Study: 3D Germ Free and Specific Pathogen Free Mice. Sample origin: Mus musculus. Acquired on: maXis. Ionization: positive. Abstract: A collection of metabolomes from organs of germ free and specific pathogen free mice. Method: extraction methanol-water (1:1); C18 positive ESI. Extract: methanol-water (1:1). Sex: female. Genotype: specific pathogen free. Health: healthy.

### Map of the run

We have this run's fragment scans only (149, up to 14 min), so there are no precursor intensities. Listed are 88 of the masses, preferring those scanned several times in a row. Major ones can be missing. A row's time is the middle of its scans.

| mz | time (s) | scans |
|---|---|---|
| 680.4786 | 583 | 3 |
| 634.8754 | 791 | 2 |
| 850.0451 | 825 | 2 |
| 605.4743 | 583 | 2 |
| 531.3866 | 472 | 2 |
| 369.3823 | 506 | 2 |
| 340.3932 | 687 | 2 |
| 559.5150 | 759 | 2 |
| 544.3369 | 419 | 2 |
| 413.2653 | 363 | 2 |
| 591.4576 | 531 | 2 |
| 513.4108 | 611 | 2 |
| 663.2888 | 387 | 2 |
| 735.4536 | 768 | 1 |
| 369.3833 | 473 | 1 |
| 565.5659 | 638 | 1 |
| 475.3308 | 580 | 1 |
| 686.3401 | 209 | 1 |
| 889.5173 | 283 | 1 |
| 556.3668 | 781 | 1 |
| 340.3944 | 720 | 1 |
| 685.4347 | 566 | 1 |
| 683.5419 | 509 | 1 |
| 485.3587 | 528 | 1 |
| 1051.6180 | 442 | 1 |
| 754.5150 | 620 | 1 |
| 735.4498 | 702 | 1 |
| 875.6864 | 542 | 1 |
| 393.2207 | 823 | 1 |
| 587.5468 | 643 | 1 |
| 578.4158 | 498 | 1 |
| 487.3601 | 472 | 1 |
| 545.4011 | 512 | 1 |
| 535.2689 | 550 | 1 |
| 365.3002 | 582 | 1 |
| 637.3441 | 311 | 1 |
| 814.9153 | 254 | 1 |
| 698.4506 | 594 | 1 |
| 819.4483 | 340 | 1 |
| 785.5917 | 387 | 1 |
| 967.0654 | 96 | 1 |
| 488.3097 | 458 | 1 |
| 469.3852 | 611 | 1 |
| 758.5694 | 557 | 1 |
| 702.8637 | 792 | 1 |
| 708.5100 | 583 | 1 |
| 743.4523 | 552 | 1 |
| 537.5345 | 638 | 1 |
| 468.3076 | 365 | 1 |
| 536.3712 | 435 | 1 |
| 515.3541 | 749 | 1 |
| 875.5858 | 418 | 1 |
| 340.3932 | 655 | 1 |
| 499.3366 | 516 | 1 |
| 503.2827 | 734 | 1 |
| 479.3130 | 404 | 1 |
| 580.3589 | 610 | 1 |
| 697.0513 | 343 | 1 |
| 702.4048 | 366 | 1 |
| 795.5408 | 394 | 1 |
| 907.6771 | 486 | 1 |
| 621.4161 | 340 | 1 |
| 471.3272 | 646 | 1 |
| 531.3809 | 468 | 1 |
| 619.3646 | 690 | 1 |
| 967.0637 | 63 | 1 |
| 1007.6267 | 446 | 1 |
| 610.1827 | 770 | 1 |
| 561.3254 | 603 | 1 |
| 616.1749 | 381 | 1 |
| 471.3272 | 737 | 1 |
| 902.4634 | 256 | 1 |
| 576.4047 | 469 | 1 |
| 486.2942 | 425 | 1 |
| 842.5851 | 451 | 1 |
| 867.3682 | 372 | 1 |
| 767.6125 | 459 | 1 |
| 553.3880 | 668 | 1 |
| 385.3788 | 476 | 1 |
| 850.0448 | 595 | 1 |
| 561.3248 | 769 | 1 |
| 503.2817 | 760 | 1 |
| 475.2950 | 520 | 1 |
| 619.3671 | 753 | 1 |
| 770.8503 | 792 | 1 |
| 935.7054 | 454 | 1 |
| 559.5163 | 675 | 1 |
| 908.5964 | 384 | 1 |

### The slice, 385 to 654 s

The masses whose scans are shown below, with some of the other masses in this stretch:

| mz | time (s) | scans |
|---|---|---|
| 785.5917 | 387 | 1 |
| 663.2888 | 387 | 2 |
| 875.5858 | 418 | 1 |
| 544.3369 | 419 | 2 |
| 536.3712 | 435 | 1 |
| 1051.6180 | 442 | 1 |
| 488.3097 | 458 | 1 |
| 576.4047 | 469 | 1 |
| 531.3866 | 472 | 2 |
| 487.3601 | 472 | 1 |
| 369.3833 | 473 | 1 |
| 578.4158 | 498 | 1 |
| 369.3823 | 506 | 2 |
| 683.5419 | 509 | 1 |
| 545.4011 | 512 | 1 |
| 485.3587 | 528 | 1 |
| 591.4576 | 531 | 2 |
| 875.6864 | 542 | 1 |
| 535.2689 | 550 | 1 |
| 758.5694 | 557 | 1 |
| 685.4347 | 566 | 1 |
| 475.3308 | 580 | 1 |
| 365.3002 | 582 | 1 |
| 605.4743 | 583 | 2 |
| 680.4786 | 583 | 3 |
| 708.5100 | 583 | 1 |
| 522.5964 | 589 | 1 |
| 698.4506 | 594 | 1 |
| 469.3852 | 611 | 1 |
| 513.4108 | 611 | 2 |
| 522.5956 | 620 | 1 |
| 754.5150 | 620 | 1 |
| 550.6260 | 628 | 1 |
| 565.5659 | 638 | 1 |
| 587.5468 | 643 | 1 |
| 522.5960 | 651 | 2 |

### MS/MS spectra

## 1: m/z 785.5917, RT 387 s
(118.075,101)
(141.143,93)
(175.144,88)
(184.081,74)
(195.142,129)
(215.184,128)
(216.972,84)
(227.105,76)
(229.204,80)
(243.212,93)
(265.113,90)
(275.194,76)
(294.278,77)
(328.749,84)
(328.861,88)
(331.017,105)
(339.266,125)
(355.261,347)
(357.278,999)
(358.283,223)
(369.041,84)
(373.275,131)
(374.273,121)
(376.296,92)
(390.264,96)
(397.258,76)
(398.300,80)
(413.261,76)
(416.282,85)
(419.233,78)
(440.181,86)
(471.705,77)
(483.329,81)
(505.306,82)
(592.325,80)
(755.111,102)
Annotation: Peaks explained: 373.275 C24H37O3+, 357.278 C24H37O2+, 339.266 C24H35O+. Ion formula C48H81O8+; adduct and structure open.

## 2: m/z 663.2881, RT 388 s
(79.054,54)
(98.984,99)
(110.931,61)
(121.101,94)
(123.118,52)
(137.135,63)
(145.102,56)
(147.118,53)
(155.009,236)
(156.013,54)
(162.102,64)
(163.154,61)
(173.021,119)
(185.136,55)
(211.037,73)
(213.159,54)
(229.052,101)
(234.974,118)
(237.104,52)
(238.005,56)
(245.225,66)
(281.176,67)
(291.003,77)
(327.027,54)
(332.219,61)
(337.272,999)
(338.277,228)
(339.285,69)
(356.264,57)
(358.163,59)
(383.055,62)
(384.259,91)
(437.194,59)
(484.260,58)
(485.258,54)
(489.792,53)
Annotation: By mass alone: 162.102 C9H12N3+, 145.102 C11H13+, 121.101 C9H13+, 79.054 C6H7+.

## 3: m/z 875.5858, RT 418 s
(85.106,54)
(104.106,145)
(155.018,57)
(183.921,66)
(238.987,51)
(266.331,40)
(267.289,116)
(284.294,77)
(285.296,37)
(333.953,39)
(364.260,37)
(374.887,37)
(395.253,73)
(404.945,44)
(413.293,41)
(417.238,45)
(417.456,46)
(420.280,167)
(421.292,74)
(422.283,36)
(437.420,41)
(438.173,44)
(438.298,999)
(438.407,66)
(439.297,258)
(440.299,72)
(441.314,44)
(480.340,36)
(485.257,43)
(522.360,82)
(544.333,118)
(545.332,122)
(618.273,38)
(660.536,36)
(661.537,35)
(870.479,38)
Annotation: Tentative composition C42H89N2O12P2+. This ion alone may not settle the call. Estimated probability 0.80.

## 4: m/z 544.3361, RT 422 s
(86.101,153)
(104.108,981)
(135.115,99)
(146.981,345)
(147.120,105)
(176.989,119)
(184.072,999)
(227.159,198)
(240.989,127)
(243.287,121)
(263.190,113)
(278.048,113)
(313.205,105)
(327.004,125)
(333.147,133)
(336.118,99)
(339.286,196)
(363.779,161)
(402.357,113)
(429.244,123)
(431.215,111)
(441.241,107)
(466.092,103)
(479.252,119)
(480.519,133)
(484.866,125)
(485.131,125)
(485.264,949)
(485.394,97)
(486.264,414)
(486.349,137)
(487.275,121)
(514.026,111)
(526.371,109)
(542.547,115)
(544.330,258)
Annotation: Fragment formulas: 485.264 C23H43NaO7P+, 402.357 C23H48NO4+, 339.286 C19H40NaO3+, 333.147 C15H26O6P+, 146.981 C2H5NaO4P+, 104.108 C5H14NO+. Ion formula C26H52NNaO7P+; adduct and structure open. Estimated probability 0.99. Likely class: Glycerophospholipids.

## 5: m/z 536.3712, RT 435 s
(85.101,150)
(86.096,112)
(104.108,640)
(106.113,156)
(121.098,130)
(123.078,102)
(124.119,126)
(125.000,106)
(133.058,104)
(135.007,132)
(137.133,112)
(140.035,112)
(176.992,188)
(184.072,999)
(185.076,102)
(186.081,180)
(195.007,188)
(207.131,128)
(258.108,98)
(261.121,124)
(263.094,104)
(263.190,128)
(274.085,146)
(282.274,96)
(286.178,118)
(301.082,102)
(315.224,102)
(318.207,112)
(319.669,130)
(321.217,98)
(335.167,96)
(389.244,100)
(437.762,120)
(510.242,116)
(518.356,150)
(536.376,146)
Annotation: Assigned ions: 184.072 C5H15NO4P+, 85.101 C6H13+. LPC 19:1, C27H54NO7P, [M+H]+; lysophosphatidylcholine by its class-specific fragments.

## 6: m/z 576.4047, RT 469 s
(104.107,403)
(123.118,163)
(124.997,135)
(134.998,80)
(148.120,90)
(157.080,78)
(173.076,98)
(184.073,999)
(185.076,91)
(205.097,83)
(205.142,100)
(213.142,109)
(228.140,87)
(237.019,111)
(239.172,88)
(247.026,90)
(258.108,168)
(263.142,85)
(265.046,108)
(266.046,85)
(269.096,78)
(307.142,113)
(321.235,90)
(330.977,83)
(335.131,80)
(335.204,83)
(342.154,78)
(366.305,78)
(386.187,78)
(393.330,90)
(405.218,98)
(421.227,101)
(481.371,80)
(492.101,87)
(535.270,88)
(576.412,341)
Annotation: Fragment formulas: 265.046 C9H14O7P+, 184.073 C5H15NO4P+, 104.107 C5H14NO+. [M+H]+ of LPC 22:2, C30H58NO7P (rule-based lipid annotation).

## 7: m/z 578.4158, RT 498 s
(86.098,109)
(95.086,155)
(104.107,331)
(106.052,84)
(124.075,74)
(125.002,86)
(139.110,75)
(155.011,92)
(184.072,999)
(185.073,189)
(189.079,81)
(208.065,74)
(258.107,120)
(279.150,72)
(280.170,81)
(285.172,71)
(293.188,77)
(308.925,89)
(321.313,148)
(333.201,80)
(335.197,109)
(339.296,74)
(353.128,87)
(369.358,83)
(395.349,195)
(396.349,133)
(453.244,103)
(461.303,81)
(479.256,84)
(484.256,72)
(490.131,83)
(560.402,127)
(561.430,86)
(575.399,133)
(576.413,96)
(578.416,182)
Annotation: Assigned product ions: 321.313 C22H41O+, 184.072 C5H15NO4P+, 104.107 C5H14NO+, 95.086 C7H11+. lysophosphatidylcholine; LPC 22:1; C30H60NO7P; [M+H]+.

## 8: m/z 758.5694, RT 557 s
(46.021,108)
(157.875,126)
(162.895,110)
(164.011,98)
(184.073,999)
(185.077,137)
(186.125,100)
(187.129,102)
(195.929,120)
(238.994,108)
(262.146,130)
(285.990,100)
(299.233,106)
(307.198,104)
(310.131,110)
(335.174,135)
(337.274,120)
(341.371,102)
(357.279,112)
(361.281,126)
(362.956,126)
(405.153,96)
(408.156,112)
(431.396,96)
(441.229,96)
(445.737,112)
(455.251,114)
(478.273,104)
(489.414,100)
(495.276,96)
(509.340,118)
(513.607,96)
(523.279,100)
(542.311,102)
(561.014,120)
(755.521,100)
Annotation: Peaks explained: 357.279 C24H37O2+, 337.274 C21H37O3+, 184.073 C5H15NO4P+, 164.011 C4H7NO4P+. Level 3: PC 34:2 | C42H80NO8P | [M+H]+.

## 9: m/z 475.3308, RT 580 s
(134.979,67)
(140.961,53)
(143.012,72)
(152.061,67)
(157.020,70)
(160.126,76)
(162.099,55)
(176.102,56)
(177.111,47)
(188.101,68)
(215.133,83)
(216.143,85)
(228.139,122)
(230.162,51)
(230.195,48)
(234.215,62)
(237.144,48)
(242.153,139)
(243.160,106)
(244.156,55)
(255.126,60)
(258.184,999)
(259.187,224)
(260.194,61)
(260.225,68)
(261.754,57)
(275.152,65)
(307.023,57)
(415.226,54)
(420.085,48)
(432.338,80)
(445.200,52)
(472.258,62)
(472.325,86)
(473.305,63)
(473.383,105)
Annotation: Fragments: 258.184 C17H24NO+, 242.153 C16H20NO+. Tentative composition C31H43N2O2+. Estimated probability 0.57.

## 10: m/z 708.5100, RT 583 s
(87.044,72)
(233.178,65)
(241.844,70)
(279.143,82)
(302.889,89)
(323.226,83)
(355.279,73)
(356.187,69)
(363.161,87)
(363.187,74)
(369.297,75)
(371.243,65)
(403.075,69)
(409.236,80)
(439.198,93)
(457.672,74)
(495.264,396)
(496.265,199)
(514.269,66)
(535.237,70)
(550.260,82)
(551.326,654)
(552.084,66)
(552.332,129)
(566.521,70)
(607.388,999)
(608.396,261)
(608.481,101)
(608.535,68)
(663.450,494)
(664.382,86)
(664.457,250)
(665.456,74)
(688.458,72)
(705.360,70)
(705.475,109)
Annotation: Losses from the precursor: C2H7N to 663.450. By mass alone: 87.044 C4H7O2+.

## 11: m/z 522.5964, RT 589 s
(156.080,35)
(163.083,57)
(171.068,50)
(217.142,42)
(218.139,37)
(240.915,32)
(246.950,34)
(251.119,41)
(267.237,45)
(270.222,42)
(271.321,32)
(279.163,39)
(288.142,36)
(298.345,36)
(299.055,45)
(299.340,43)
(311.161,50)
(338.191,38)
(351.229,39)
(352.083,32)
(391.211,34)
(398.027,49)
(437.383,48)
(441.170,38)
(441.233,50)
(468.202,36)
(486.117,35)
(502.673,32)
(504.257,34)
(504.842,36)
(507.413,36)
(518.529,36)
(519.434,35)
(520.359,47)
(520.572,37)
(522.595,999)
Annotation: Tentative composition C36H76N+.

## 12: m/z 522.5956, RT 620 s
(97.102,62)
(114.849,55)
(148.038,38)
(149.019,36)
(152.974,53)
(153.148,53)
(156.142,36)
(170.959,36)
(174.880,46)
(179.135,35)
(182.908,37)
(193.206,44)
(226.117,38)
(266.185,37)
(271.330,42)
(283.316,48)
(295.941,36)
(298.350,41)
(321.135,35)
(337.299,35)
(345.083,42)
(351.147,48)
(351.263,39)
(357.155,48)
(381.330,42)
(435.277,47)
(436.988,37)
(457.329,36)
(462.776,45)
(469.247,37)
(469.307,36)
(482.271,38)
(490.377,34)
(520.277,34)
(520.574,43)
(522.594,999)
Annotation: Tentative composition C36H76N+. This scan alone may not settle the call.

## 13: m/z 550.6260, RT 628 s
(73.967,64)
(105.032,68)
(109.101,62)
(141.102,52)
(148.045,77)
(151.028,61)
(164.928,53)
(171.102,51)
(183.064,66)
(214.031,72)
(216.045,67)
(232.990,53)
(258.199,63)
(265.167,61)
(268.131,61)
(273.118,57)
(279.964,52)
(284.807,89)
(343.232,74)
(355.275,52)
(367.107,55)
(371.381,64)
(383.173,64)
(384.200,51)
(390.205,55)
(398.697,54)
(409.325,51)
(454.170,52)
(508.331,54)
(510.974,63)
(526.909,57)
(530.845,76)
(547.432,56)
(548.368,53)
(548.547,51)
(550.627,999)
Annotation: Tentative composition C38H80N+. This scan alone may not settle the call.

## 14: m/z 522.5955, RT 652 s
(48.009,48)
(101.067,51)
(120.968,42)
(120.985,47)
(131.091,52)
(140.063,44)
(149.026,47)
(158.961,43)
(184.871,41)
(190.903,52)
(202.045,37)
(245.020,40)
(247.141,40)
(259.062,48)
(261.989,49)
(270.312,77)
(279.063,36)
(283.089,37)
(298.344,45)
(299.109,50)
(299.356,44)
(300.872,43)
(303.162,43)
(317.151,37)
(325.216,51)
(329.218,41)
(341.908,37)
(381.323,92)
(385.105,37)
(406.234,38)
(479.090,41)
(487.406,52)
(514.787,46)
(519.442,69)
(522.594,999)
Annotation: Tentative composition C36H76N+.

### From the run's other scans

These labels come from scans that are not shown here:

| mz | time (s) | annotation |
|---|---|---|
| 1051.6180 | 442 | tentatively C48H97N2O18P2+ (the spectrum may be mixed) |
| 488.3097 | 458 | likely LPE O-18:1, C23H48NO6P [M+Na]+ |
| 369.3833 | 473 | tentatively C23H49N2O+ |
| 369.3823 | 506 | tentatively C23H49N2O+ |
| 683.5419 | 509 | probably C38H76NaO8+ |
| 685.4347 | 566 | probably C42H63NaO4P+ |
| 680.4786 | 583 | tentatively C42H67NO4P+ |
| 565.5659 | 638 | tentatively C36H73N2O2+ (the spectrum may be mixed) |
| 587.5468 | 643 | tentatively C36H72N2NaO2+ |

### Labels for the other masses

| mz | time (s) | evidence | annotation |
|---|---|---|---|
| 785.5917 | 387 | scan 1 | probably C48H81O8+ |
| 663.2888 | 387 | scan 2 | unlabelled |
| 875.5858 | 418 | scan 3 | tentatively C42H89N2O12P2+ |
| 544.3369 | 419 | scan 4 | C26H52NNaO7P+ |
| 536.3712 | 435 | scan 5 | LPC 19:1, C27H54NO7P [M+H]+ |
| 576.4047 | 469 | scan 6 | LPC 22:2, C30H58NO7P [M+H]+ |
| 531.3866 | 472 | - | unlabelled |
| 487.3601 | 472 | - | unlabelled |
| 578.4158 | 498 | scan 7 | LPC 22:1, C30H60NO7P [M+H]+ |
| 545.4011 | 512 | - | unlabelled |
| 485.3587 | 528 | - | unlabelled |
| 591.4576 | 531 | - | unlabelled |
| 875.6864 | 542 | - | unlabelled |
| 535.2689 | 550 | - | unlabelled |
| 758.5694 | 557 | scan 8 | PC 34:2, C42H80NO8P [M+H]+ |
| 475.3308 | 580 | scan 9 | tentatively C31H43N2O2+ |
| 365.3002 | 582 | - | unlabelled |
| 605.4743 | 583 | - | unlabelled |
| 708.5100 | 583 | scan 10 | unlabelled |
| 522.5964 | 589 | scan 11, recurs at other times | tentatively C36H76N+ (perhaps background, or a peak's tail) |
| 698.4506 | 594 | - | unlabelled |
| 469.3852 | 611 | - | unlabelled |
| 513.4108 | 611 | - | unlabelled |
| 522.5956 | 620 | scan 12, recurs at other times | tentatively C36H76N+ (perhaps background, or a peak's tail) |
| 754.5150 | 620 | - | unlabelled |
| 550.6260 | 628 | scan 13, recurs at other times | tentatively C38H80N+ (perhaps background, or a peak's tail) |
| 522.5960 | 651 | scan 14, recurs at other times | tentatively C36H76N+ (perhaps background, or a peak's tail) |